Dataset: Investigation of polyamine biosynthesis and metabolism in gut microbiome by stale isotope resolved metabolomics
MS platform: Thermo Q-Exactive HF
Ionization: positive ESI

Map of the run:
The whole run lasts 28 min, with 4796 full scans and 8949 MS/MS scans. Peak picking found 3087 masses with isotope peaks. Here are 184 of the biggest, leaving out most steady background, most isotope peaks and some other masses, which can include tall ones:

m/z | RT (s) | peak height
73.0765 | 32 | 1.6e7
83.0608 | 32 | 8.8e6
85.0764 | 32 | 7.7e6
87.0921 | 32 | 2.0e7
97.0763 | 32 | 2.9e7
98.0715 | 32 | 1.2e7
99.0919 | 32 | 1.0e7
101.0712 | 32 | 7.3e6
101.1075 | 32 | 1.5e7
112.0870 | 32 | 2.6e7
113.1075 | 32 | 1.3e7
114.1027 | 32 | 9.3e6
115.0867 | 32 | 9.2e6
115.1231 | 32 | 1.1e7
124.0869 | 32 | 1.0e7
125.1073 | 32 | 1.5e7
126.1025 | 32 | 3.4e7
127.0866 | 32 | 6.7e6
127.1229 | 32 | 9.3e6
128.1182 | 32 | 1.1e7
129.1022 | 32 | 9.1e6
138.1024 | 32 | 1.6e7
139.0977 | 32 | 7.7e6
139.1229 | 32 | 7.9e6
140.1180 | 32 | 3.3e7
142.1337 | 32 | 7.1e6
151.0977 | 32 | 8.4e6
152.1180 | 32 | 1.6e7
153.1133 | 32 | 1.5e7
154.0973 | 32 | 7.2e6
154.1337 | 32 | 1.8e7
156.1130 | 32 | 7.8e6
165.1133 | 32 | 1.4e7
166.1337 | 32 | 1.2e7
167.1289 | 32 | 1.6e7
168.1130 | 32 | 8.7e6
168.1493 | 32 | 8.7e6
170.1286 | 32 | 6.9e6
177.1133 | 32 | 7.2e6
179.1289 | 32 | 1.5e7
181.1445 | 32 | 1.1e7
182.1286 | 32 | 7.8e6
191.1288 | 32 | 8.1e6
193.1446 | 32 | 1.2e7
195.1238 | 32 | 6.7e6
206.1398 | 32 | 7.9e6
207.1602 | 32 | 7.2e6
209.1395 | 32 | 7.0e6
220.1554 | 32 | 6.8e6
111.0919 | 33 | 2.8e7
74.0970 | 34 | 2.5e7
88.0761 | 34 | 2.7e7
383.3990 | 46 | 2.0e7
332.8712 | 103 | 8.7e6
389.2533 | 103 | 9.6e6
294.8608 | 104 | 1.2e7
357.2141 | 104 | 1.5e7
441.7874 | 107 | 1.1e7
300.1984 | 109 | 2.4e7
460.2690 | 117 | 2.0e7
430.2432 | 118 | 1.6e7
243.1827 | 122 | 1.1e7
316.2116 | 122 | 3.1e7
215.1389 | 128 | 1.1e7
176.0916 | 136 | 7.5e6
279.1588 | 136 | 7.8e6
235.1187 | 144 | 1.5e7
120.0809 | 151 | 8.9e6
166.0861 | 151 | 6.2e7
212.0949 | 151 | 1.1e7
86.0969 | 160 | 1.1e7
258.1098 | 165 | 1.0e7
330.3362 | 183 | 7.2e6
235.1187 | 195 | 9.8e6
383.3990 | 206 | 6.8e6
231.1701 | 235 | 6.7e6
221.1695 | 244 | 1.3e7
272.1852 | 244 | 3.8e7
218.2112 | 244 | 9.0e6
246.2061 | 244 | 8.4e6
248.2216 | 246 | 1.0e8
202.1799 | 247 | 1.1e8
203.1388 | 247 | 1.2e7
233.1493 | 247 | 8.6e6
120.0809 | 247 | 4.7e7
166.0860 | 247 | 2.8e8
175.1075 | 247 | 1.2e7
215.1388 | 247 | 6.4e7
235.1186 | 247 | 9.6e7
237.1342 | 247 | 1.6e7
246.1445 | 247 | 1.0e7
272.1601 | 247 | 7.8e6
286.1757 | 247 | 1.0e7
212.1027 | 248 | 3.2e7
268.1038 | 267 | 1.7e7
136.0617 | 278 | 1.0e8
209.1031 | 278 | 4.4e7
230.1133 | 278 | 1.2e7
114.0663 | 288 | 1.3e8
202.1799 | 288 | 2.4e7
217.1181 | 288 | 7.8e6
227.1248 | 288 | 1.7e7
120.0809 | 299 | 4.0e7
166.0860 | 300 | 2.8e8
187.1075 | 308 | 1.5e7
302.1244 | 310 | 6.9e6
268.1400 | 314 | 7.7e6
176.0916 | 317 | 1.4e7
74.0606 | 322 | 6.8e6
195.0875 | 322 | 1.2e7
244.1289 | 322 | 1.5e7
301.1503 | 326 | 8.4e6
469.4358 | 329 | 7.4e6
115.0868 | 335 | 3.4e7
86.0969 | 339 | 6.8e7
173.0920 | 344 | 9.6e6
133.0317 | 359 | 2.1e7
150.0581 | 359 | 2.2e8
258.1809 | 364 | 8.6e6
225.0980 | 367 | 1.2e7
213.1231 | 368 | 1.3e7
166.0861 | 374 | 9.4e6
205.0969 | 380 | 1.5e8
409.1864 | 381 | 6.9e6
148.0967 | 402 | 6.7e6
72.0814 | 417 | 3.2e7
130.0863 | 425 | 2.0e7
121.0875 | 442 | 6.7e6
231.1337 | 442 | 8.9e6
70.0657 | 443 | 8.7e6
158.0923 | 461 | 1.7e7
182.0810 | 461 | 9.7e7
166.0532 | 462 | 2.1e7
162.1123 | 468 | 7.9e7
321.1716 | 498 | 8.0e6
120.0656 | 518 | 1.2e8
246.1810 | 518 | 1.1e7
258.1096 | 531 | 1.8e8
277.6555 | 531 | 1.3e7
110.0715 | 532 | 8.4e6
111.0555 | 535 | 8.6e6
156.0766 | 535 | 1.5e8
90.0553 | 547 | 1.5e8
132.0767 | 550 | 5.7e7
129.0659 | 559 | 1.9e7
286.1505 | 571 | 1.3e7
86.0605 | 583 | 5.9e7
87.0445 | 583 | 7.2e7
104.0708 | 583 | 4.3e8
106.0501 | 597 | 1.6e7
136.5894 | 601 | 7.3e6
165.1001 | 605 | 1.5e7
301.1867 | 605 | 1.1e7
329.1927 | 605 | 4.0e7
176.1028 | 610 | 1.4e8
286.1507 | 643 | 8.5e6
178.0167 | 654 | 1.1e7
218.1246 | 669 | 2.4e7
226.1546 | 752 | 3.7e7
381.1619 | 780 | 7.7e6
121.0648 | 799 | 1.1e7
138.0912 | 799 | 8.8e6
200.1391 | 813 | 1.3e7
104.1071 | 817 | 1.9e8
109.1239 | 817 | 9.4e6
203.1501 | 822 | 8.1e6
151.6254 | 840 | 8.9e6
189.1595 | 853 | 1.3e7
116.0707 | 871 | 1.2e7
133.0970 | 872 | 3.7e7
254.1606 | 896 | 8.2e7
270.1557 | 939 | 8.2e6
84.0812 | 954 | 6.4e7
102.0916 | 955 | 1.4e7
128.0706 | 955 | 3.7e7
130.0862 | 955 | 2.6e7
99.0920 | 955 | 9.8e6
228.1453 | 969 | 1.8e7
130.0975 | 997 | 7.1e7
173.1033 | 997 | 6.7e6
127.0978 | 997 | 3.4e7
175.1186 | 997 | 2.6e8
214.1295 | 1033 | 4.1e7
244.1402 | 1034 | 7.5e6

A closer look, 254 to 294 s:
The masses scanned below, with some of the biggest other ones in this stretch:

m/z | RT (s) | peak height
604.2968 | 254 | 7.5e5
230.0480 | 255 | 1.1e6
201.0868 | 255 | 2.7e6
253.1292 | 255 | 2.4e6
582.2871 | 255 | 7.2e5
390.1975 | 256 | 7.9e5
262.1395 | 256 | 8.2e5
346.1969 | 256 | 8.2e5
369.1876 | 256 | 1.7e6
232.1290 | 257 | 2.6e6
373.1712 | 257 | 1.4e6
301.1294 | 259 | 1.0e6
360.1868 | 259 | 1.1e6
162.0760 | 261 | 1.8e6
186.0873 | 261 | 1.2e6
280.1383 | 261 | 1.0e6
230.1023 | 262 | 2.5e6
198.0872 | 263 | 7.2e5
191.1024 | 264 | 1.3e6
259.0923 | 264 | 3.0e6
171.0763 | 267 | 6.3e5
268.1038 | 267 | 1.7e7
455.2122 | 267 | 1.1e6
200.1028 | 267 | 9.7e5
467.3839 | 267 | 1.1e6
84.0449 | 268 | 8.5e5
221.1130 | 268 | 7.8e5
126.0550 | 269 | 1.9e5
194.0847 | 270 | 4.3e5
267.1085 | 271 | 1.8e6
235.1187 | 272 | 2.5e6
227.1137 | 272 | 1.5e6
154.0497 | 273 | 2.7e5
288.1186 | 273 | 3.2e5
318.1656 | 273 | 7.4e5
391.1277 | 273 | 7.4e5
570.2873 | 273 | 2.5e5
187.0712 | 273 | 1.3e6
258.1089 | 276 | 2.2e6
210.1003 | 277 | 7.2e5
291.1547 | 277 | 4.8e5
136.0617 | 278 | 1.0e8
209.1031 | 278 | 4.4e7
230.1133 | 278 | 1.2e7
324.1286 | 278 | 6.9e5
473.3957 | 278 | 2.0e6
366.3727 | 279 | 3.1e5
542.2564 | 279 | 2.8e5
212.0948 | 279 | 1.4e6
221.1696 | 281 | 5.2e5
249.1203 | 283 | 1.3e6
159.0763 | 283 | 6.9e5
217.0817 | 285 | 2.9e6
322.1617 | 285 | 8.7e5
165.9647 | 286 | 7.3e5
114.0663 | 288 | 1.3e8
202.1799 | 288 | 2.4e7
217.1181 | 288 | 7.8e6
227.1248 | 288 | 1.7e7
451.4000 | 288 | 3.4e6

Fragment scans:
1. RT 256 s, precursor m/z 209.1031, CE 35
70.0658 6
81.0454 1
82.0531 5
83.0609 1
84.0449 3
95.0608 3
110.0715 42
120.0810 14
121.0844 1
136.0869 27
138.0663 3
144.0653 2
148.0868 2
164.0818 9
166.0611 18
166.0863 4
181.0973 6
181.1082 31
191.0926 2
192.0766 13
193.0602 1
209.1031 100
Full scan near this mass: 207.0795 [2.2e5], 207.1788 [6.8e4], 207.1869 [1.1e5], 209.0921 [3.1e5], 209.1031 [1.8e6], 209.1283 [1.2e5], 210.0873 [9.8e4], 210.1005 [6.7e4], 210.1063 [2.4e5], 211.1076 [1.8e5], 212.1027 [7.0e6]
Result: Composition C9H13N4O2+; not identified further. Estimated probability 1.00. Class: Carboxylic acids and derivatives.
Assigned peaks:
  m/z 70.0658 C4H8N+ (loss of C5H5N3O2)
  m/z 84.0449 C4H6NO+ (loss of C5H7N3O)
  m/z 95.0608 C5H7N2+ (loss of C4H6N2O2)
  m/z 110.0715 C5H8N3+ (loss of C4H5NO2)
  m/z 120.0810 C8H10N+ (loss of CH3N3O2)
  m/z 136.0869 C7H10N3+ (loss of C2H3NO2)
  m/z 138.0663 C6H8N3O+ (loss of C3H5NO)
  m/z 148.0868 C8H10N3+ (loss of CH3NO2)
  m/z 164.0818 C8H10N3O+ (loss of CH3NO)
  m/z 166.0611 C7H8N3O2+ (loss of C2H5N)
  m/z 181.1082 C8H13N4O+ (loss of CO)
  m/z 192.0766 C9H10N3O2+ (loss of NH3)
  m/z 209.1031 C9H13N4O2+ (precursor)

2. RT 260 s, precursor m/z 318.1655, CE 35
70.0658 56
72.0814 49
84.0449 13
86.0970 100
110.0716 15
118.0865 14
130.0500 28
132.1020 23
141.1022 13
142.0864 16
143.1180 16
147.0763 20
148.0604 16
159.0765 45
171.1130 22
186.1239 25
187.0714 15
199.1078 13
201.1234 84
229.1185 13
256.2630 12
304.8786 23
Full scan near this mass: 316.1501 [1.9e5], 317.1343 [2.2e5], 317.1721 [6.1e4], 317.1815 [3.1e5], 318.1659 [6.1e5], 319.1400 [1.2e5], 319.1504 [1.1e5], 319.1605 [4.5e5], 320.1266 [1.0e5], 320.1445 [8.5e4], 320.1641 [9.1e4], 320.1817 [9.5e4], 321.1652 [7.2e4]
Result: Best ion formula, uncertain: C13H24N3O6+. Estimated probability 0.63.
Ranked candidates for C13H23N3O6 [M+H]+:
  Leu-Asp-Ala, CC(C)CC(N)C(=O)NC(CC(=O)O)C(=O)NC(C)C(=O)O (15%)
  Ile-Asp-Ala, CCC(C)C(N)C(=O)NC(CC(=O)O)C(=O)NC(C)C(=O)O (7%)
  Gly-Glu-Leu, CC(C)CC(NC(=O)C(CCC(=O)O)NC(=O)CN)C(=O)O (5%)
  Leu-Gly-Glu, CC(C)CC(N)C(=O)NCC(=O)NC(CCC(=O)O)C(=O)O (4%)
  Ala-Asp-Leu, CC(C)CC(NC(=O)C(CC(=O)O)NC(=O)C(C)N)C(=O)O (4%)
  none of these (65%)
Assigned peaks:
  m/z 70.0658 C4H8N+
  m/z 72.0814 C4H10N+
  m/z 84.0449 C4H6NO+
  m/z 86.0970 C5H12N+
  m/z 110.0716 C5H8N3+
  m/z 118.0865 C5H12NO2+
  m/z 130.0500 C5H8NO3+ (loss of C8H16N2O3)
  m/z 132.1020 C6H14NO2+ (loss of C7H10N2O4)
  m/z 141.1022 C7H13N2O+ (loss of C6H11NO5)
  m/z 142.0864 C7H12NO2+ (loss of C6H12N2O4)
  m/z 143.1180 C7H15N2O+ (loss of C6H9NO5)
  m/z 147.0763 C5H11N2O3+ (loss of C8H13NO3)
  m/z 148.0604 C5H10NO4+ (loss of C8H14N2O2)
  m/z 159.0765 C6H11N2O3+ (loss of C7H13NO3)
  m/z 171.1130 C8H15N2O2+ (loss of C5H9NO4)
  m/z 186.1239 C8H16N3O2+ (loss of C5H8O4)
  m/z 187.0714 C7H11N2O4+ (loss of C6H13NO2)
  m/z 199.1078 C9H15N2O3+ (loss of C4H9NO3)
  m/z 201.1234 C9H17N2O3+ (loss of C4H7NO3)
  m/z 229.1185 C10H17N2O4+ (loss of C3H7NO2)

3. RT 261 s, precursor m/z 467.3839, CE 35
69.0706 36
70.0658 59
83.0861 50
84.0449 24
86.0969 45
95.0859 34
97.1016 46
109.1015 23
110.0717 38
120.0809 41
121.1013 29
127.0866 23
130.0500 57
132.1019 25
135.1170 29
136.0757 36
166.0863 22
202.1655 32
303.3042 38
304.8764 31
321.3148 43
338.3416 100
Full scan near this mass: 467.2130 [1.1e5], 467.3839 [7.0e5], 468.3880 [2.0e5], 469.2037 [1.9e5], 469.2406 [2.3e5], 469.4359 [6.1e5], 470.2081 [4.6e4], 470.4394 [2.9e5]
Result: Best ion formula, uncertain: C27H51N2O4+. This spectrum alone may not be enough to confirm it. Estimated probability 0.63.
Assigned peaks:
  m/z 69.0706 C5H9+
  m/z 70.0658 C4H8N+
  m/z 83.0861 C6H11+
  m/z 84.0449 C4H6NO+
  m/z 86.0969 C5H12N+
  m/z 95.0859 C7H11+
  m/z 97.1016 C7H13+
  m/z 109.1015 C8H13+
  m/z 120.0809 C8H10N+
  m/z 121.1013 C9H13+
  m/z 127.0866 C6H11N2O+
  m/z 130.0500 C5H8NO3+
  m/z 132.1019 C6H14NO2+
  m/z 135.1170 C10H15+
  m/z 136.0757 C8H10NO+
  m/z 166.0863 C9H12NO2+
  m/z 321.3148 C22H41O+ (loss of C5H10N2O3)
  m/z 338.3416 C22H44NO+ (loss of C5H7NO3)

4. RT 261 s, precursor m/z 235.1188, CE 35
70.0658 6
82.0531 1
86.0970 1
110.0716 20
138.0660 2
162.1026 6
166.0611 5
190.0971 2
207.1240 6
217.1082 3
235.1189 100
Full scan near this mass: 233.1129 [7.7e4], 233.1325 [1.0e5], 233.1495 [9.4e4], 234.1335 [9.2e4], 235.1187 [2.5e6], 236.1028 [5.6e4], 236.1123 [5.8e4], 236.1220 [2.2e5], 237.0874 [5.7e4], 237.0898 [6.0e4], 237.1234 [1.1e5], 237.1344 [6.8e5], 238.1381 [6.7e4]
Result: C11H14N4O2, seen as [M+H]+. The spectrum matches Cyclo(his-pro), O=C1NC(Cc2cnc[nH]2)C(=O)N2CCCC12 (MSI level 2). Regioisomers cannot be ruled out by MS2.
Assigned peaks:
  m/z 70.0658 C4H8N+ (loss of C7H7N3O2)
  m/z 110.0716 C5H8N3+ (loss of C6H7NO2)
  m/z 138.0660 C6H8N3O+ (loss of C5H7NO)
  m/z 162.1026 C9H12N3+ (loss of C2H3NO2)
  m/z 166.0611 C7H8N3O2+ (loss of C4H7N)
  m/z 190.0971 C10H12N3O+ (loss of CH3NO)
  m/z 207.1240 C10H15N4O+ (loss of CO)
  m/z 217.1082 C11H13N4O+ (loss of H2O)
  m/z 235.1189 C11H15N4O2+ (precursor)

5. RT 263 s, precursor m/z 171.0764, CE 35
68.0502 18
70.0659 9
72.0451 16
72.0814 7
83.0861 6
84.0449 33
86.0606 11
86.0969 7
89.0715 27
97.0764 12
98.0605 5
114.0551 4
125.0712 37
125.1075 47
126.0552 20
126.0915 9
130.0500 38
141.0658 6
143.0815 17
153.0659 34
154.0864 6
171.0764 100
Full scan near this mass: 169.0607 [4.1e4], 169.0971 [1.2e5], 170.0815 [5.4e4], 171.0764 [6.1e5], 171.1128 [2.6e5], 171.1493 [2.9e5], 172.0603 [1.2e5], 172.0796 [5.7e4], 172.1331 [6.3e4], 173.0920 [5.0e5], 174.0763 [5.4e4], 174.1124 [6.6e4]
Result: Best ion formula, uncertain: C7H11N2O3+. Estimated probability 0.78.
Assigned peaks:
  m/z 68.0502 C4H6N+ (loss of C3H5NO3)
  m/z 70.0659 C4H8N+ (loss of C3H3NO3)
  m/z 72.0451 C3H6NO+ (loss of C4H5NO2)
  m/z 72.0814 C4H10N+ (loss of C3HNO3)
  m/z 83.0861 C6H11+ (loss of CN2O3)
  m/z 84.0449 C4H6NO+ (loss of C3H5NO2)
  m/z 86.0606 C4H8NO+ (loss of C3H3NO2)
  m/z 89.0715 C3H9N2O+ (loss of C4H2O2)
  m/z 97.0764 C5H9N2+ (loss of C2H2O3)
  m/z 98.0605 C5H8NO+ (loss of C2H3NO2)
  m/z 114.0551 C5H8NO2+ (loss of C2H3NO)
  m/z 125.0712 C6H9N2O+ (loss of CH2O2)
  m/z 126.0552 C6H8NO2+ (loss of CH3NO)
  m/z 130.0500 C5H8NO3+ (loss of C2H3N)
  m/z 141.0658 C6H9N2O2+ (loss of CH2O)
  m/z 143.0815 C6H11N2O2+ (loss of CO)
  m/z 153.0659 C7H9N2O2+ (loss of H2O)
  m/z 171.0764 C7H11N2O3+ (precursor)

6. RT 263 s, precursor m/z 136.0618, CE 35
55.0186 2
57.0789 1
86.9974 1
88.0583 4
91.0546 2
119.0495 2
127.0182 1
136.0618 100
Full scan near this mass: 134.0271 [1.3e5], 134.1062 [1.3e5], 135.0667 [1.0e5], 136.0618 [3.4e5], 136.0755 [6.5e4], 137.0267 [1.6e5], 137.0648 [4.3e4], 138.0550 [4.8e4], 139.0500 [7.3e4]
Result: Best ion formula, uncertain: C5H6N5+.

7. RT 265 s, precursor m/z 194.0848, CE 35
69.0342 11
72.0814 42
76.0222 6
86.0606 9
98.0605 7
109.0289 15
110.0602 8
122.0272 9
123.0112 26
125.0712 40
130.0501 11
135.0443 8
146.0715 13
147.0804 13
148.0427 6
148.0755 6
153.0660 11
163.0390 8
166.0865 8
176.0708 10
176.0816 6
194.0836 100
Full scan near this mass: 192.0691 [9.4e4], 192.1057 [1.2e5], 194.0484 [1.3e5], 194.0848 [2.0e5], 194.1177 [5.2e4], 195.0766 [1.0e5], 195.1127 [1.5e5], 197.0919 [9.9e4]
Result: Best ion formula, uncertain: C7H16NO3S+. A better scan would help confirm this.

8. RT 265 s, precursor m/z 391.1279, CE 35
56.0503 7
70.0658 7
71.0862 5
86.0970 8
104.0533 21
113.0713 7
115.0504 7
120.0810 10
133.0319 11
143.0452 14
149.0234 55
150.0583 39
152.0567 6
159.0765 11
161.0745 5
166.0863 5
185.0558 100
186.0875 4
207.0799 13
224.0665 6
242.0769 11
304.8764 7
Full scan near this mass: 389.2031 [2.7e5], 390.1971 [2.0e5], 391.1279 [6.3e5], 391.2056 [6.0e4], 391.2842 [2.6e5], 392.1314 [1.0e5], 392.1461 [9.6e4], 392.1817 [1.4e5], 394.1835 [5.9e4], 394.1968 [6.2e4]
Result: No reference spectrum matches. Ranked ion formulas (unconfirmed): C14H23N4O7S+, score 0.36. By mass alone: 159.0765 C6H11N2O3+, 143.0452 C5H7N2O3+, 120.0810 C8H10N+, 115.0504 C4H7N2O2+, 113.0713 C5H9N2O+, 86.0970 C5H12N+, 70.0658 C4H8N+, 56.0503 C3H6N+.

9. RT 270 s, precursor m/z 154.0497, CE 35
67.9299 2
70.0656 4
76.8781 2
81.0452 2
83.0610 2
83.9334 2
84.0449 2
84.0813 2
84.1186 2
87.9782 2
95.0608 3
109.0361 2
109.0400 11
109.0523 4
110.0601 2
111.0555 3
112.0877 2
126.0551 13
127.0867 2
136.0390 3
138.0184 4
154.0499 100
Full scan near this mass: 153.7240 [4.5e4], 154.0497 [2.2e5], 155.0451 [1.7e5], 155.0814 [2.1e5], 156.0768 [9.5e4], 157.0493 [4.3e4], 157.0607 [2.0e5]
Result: Best ion formula, uncertain: C7H8NO3+.

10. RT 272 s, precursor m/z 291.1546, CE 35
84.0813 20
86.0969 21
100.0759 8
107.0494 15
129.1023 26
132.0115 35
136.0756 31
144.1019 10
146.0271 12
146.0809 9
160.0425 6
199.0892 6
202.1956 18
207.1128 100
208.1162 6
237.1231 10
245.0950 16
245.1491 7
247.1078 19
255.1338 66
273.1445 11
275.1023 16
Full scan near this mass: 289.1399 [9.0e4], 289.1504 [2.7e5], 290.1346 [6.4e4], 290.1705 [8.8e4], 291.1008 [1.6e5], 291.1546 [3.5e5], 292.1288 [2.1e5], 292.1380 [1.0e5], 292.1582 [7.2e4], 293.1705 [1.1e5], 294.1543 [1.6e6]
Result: Likely formula C12H22N2O6 ([M+H]+, ion C12H23N2O6+). Estimated probability 0.82.
Assigned peaks:
  m/z 84.0813 C5H10N+
  m/z 86.0969 C5H12N+
  m/z 100.0759 C5H10NO+ (loss of C7H13NO5)
  m/z 107.0494 C7H7O+
  m/z 129.1023 C6H13N2O+ (loss of C6H10O5)
  m/z 136.0756 C8H10NO+
  m/z 144.1019 C7H14NO2+ (loss of C5H9NO4)
  m/z 146.0809 C6H12NO3+ (loss of C6H11NO3)
  m/z 207.1128 C11H15N2O2+
  m/z 237.1231 C12H17N2O3+ (loss of 3 H2O)
  m/z 255.1338 C12H19N2O4+ (loss of 2 H2O)
  m/z 273.1445 C12H21N2O5+ (loss of H2O)

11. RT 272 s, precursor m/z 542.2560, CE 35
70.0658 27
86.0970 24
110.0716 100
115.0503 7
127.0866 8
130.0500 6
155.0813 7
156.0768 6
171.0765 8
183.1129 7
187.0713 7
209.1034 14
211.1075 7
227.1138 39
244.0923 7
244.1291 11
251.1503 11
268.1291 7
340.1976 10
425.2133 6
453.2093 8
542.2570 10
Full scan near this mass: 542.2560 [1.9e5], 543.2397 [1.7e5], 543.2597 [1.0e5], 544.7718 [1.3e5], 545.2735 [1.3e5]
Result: Best ion formula, uncertain: C22H36N7O9+. This spectrum alone may not be enough to confirm it. Estimated probability 0.80.
Assigned peaks:
  m/z 70.0658 C4H8N+
  m/z 86.0970 C5H12N+
  m/z 110.0716 C5H8N3+
  m/z 115.0503 C4H7N2O2+
  m/z 127.0866 C6H11N2O+
  m/z 130.0500 C5H8NO3+
  m/z 155.0813 C7H11N2O2+
  m/z 156.0768 C6H10N3O2+
  m/z 171.0765 C7H11N2O3+
  m/z 183.1129 C9H15N2O2+
  m/z 187.0713 C7H11N2O4+
  m/z 211.1075 C10H15N2O3+
  m/z 244.1291 C10H18N3O4+
  m/z 268.1291 C12H18N3O4+
  m/z 453.2093 C19H29N6O7+ (loss of C3H7NO2)
  m/z 542.2570 C22H36N7O9+ (precursor)

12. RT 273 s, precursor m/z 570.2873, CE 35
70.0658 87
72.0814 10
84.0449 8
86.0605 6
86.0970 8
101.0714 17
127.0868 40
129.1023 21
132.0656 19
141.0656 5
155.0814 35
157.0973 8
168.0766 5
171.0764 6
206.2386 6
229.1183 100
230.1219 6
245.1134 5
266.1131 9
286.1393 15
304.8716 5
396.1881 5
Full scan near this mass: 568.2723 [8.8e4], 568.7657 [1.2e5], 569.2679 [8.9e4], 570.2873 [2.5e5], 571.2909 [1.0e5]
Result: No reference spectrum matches. No formula scored well. By mass alone: 171.0764 C7H11N2O3+, 168.0766 C7H10N3O2+, 157.0973 C7H13N2O2+, 132.0656 C5H10NO3+, 129.1023 C6H13N2O+, 127.0868 C6H11N2O+, 101.0714 C4H9N2O+, 86.0970 C5H12N+, 86.0605 C4H8NO+, 84.0449 C4H6NO+, 72.0814 C4H10N+, 70.0658 C4H8N+.

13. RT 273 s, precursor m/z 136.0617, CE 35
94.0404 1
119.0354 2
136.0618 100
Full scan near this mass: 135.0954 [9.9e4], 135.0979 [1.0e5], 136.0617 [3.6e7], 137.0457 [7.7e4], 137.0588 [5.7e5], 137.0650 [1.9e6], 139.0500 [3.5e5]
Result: Composition C5H6N5+; not identified further. Estimated probability 1.00.
Assigned peaks:
  m/z 94.0404 C4H4N3+ (loss of CH2N2)
  m/z 119.0354 C5H3N4+ (loss of NH3)
  m/z 136.0618 C5H6N5+ (precursor)

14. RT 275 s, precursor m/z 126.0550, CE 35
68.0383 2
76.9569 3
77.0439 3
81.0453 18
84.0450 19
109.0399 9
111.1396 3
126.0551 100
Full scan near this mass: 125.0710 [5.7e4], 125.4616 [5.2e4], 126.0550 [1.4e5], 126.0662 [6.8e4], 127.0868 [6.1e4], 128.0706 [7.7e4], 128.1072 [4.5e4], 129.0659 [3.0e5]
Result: Composition C6H8NO2+; not identified further. A better scan would help confirm this.

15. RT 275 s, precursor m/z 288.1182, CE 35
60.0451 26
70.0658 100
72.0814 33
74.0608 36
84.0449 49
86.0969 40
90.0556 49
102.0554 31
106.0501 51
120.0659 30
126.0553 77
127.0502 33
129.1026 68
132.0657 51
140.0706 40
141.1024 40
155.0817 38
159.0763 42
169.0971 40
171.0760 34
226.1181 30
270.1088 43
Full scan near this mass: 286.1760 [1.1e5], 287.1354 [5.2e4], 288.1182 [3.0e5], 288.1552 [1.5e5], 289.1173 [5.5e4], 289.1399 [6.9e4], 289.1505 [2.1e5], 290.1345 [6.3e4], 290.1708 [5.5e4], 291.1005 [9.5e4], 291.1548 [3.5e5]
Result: Best ion formula, uncertain: C11H18N3O6+. Estimated probability 0.59.
Assigned peaks:
  m/z 60.0451 C2H6NO+
  m/z 70.0658 C4H8N+
  m/z 72.0814 C4H10N+
  m/z 74.0608 C3H8NO+
  m/z 84.0449 C4H6NO+
  m/z 86.0969 C5H12N+
  m/z 90.0556 C3H8NO2+ (loss of C8H10N2O4)
  m/z 102.0554 C4H8NO2+ (loss of C7H10N2O4)
  m/z 106.0501 C3H8NO3+ (loss of C8H10N2O3)
  m/z 120.0659 C4H10NO3+ (loss of C7H8N2O3)
  m/z 126.0553 C6H8NO2+ (loss of C5H10N2O4)
  m/z 127.0502 C5H7N2O2+ (loss of C6H11NO4)
  m/z 129.1026 C6H13N2O+ (loss of C5H5NO5)
  m/z 132.0657 C5H10NO3+ (loss of C6H8N2O3)
  m/z 140.0706 C7H10NO2+ (loss of C4H8N2O4)
  m/z 141.1024 C7H13N2O+ (loss of C4H5NO5)
  m/z 155.0817 C7H11N2O2+ (loss of C4H7NO4)
  m/z 159.0763 C6H11N2O3+ (loss of C5H7NO3)
  m/z 169.0971 C8H13N2O2+ (loss of C3H5NO4)
  m/z 171.0760 C7H11N2O3+ (loss of C4H7NO3)
  m/z 270.1088 C11H16N3O5+ (loss of H2O)

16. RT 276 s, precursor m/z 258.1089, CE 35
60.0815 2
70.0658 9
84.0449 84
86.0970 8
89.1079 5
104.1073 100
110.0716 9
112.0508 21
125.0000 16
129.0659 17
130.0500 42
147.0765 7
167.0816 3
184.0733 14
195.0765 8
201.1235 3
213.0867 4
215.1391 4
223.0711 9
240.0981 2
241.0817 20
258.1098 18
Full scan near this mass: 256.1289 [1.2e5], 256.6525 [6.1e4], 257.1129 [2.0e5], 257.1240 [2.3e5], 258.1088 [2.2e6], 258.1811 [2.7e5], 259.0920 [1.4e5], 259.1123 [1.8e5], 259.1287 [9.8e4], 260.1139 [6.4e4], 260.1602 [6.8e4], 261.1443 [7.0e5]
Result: Best ion formula, uncertain: C8H21NO6P+. Estimated probability 0.75.
Assigned peaks:
  m/z 70.0658 C4H8N+
  m/z 84.0449 C4H6NO+
  m/z 86.0970 C5H12N+ (loss of C3H9O6P)
  m/z 104.1073 C5H14NO+ (loss of C3H7O5P)
  m/z 125.0000 C2H6O4P+ (loss of C6H15NO2)
  m/z 130.0500 C5H8NO3+
  m/z 184.0733 C5H15NO4P+ (loss of C3H6O2)
  m/z 258.1098 C8H21NO6P+ (precursor)

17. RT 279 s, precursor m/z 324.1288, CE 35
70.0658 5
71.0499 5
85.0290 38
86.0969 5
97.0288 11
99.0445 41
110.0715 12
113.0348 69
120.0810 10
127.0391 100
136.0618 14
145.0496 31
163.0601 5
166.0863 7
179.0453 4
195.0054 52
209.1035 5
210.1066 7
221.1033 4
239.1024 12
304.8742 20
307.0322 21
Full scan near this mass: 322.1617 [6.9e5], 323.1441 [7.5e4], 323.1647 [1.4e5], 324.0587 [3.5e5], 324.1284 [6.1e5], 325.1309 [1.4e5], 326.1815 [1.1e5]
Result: Likely formula C12H18O9 ([M+NH4]+, ion C12H22NO9+). Estimated probability 0.77.
Assigned peaks:
  m/z 71.0499 C4H7O+
  m/z 85.0290 C4H5O2+
  m/z 97.0288 C5H5O2+
  m/z 99.0445 C5H7O2+
  m/z 127.0391 C6H7O3+ (loss of C6H15NO6)
  m/z 145.0496 C6H9O4+ (loss of C6H13NO5)
  m/z 163.0601 C6H11O5+ (loss of C6H11NO4)
  m/z 166.0863 C9H12NO2+
  m/z 221.1033 C9H17O6+ (loss of C3H5NO3)

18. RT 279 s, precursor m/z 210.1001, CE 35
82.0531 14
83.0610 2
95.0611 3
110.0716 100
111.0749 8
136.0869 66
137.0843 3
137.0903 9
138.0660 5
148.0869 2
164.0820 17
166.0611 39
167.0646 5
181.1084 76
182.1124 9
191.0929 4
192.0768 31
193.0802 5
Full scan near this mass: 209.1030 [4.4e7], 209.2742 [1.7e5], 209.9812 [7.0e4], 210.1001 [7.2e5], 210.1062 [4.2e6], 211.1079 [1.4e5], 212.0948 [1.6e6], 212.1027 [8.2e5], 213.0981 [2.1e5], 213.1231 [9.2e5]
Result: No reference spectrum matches. No formula scored well. By mass alone: 136.0869 C7H10N3+, 110.0716 C5H8N3+. The spectrum may be mixed.

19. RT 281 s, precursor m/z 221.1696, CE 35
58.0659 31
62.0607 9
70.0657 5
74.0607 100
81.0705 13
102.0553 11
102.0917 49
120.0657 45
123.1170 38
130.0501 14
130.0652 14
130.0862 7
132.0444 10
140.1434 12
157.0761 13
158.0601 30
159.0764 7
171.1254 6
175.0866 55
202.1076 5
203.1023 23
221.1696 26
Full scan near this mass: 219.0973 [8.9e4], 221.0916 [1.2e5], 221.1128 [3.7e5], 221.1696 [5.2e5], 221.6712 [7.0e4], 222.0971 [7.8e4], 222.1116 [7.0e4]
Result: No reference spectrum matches. No formula scored well. By mass alone: 102.0917 C5H12NO+, 74.0607 C3H8NO+, 62.0607 C2H8NO+. The spectrum may be mixed.

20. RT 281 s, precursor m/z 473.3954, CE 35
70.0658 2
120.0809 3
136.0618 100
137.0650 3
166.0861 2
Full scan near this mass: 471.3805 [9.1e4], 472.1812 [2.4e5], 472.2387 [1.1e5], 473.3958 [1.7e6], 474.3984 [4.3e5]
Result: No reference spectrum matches. Ranked ion formulas (unconfirmed): C27H49N6O+, score 0.15. By mass alone: 136.0618 C5H6N5+.

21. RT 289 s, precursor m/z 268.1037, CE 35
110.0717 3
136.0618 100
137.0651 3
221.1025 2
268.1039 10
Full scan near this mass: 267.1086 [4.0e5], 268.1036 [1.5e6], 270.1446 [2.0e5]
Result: Tentatively Adenosine, Nc1ncnc2c1ncn2C1OC(CO)C(O)C1O (C10H13N5O4, [M+H]+). Estimated probability 0.70. Class: Purine nucleosides.
Ranked candidates for C10H13N5O4 [M+H]+:
  Adenosine, Nc1ncnc2c1ncn2C1OC(CO)C(O)C1O (70%)
  none of these (30%)
Assigned peaks:
  m/z 136.0618 C5H6N5+ (loss of C5H8O4)
  m/z 268.1039 C10H14N5O4+ (precursor)

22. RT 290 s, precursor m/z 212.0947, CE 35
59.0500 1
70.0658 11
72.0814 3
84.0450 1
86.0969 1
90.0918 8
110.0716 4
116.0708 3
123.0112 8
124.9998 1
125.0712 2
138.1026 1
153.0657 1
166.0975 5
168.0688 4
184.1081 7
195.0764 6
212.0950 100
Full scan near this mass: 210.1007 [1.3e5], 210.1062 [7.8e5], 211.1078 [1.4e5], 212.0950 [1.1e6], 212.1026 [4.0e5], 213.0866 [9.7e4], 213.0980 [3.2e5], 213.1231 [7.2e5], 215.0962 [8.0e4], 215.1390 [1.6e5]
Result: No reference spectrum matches. No formula scored well. By mass alone: 110.0716 C5H8N3+, 90.0918 C4H12NO+, 72.0814 C4H10N+, 70.0658 C4H8N+.

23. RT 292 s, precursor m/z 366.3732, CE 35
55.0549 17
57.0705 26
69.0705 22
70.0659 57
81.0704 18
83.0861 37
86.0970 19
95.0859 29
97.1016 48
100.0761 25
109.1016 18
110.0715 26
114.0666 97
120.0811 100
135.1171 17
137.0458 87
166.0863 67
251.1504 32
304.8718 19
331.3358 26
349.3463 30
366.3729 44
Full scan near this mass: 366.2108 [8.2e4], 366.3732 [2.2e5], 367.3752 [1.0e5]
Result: Composition C24H48NO+; not identified further. A better scan would help confirm this.

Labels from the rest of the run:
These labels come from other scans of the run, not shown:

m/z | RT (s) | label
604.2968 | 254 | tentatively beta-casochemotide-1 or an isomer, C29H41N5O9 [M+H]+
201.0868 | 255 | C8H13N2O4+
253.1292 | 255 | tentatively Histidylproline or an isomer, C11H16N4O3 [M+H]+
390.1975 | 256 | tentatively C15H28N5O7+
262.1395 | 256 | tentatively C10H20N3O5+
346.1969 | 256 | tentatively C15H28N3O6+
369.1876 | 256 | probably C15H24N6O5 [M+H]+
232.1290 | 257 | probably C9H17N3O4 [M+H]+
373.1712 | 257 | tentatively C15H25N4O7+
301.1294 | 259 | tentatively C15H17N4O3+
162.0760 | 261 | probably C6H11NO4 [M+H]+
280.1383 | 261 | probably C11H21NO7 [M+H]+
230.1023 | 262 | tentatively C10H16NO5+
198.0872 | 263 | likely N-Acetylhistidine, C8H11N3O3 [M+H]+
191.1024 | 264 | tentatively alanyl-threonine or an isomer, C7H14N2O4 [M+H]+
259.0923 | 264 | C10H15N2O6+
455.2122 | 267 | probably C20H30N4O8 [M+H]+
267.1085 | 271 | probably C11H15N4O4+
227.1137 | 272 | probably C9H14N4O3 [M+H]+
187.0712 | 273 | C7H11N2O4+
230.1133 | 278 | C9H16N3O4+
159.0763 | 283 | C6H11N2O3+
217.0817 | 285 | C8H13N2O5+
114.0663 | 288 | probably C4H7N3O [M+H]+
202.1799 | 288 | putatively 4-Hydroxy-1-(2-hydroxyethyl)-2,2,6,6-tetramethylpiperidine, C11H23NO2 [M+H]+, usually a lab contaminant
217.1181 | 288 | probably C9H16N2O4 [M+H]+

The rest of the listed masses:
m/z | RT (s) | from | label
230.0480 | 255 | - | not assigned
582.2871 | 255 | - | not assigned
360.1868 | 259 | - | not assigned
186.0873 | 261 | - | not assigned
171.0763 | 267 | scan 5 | tentatively C7H11N2O3+
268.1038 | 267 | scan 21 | tentatively Adenosine, C10H13N5O4 [M+H]+
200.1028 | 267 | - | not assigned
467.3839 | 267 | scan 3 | tentatively C27H51N2O4+
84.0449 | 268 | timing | probably an in-source fragment of the molecule that gives 467.3839 (tentatively C27H51N2O4+)
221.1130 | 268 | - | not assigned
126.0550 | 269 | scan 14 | probably C6H8NO2+
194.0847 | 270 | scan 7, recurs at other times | tentatively C7H16NO3S+ (perhaps background, or a peak's tail)
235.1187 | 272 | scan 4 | putatively Cyclo(his-pro), C11H14N4O2 [M+H]+
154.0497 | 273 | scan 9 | tentatively C7H8NO3+
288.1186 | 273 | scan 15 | tentatively C11H18N3O6+
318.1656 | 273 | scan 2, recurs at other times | tentatively C13H24N3O6+ (perhaps background, or a peak's tail)
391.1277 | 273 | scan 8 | not assigned
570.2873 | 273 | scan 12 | not assigned
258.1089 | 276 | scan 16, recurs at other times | tentatively C8H21NO6P+ (perhaps background, or a peak's tail)
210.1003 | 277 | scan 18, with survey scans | probably an isotope peak of 209.1031
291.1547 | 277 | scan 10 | probably C12H22N2O6 [M+H]+
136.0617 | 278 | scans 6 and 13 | tentatively C5H6N5+
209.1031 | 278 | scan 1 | C9H13N4O2+
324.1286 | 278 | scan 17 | probably C12H18O9 [M+NH4]+
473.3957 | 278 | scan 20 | not assigned
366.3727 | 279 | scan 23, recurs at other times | probably C24H48NO+ (perhaps background, or a peak's tail)
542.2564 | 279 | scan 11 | tentatively C22H36N7O9+
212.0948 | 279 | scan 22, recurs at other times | not assigned (perhaps background, or a peak's tail)
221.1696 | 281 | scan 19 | not assigned
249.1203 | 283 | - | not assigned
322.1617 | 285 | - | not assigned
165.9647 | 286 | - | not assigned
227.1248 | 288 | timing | probably [2M+H]+ of the molecule that gives 114.0663 (C4H7N3O)
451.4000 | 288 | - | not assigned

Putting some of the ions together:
- At 288 s, 2 masses probably come from one molecule, C4H7N3O: 114.0663 [M+H]+ and 227.1248 [2M+H]+.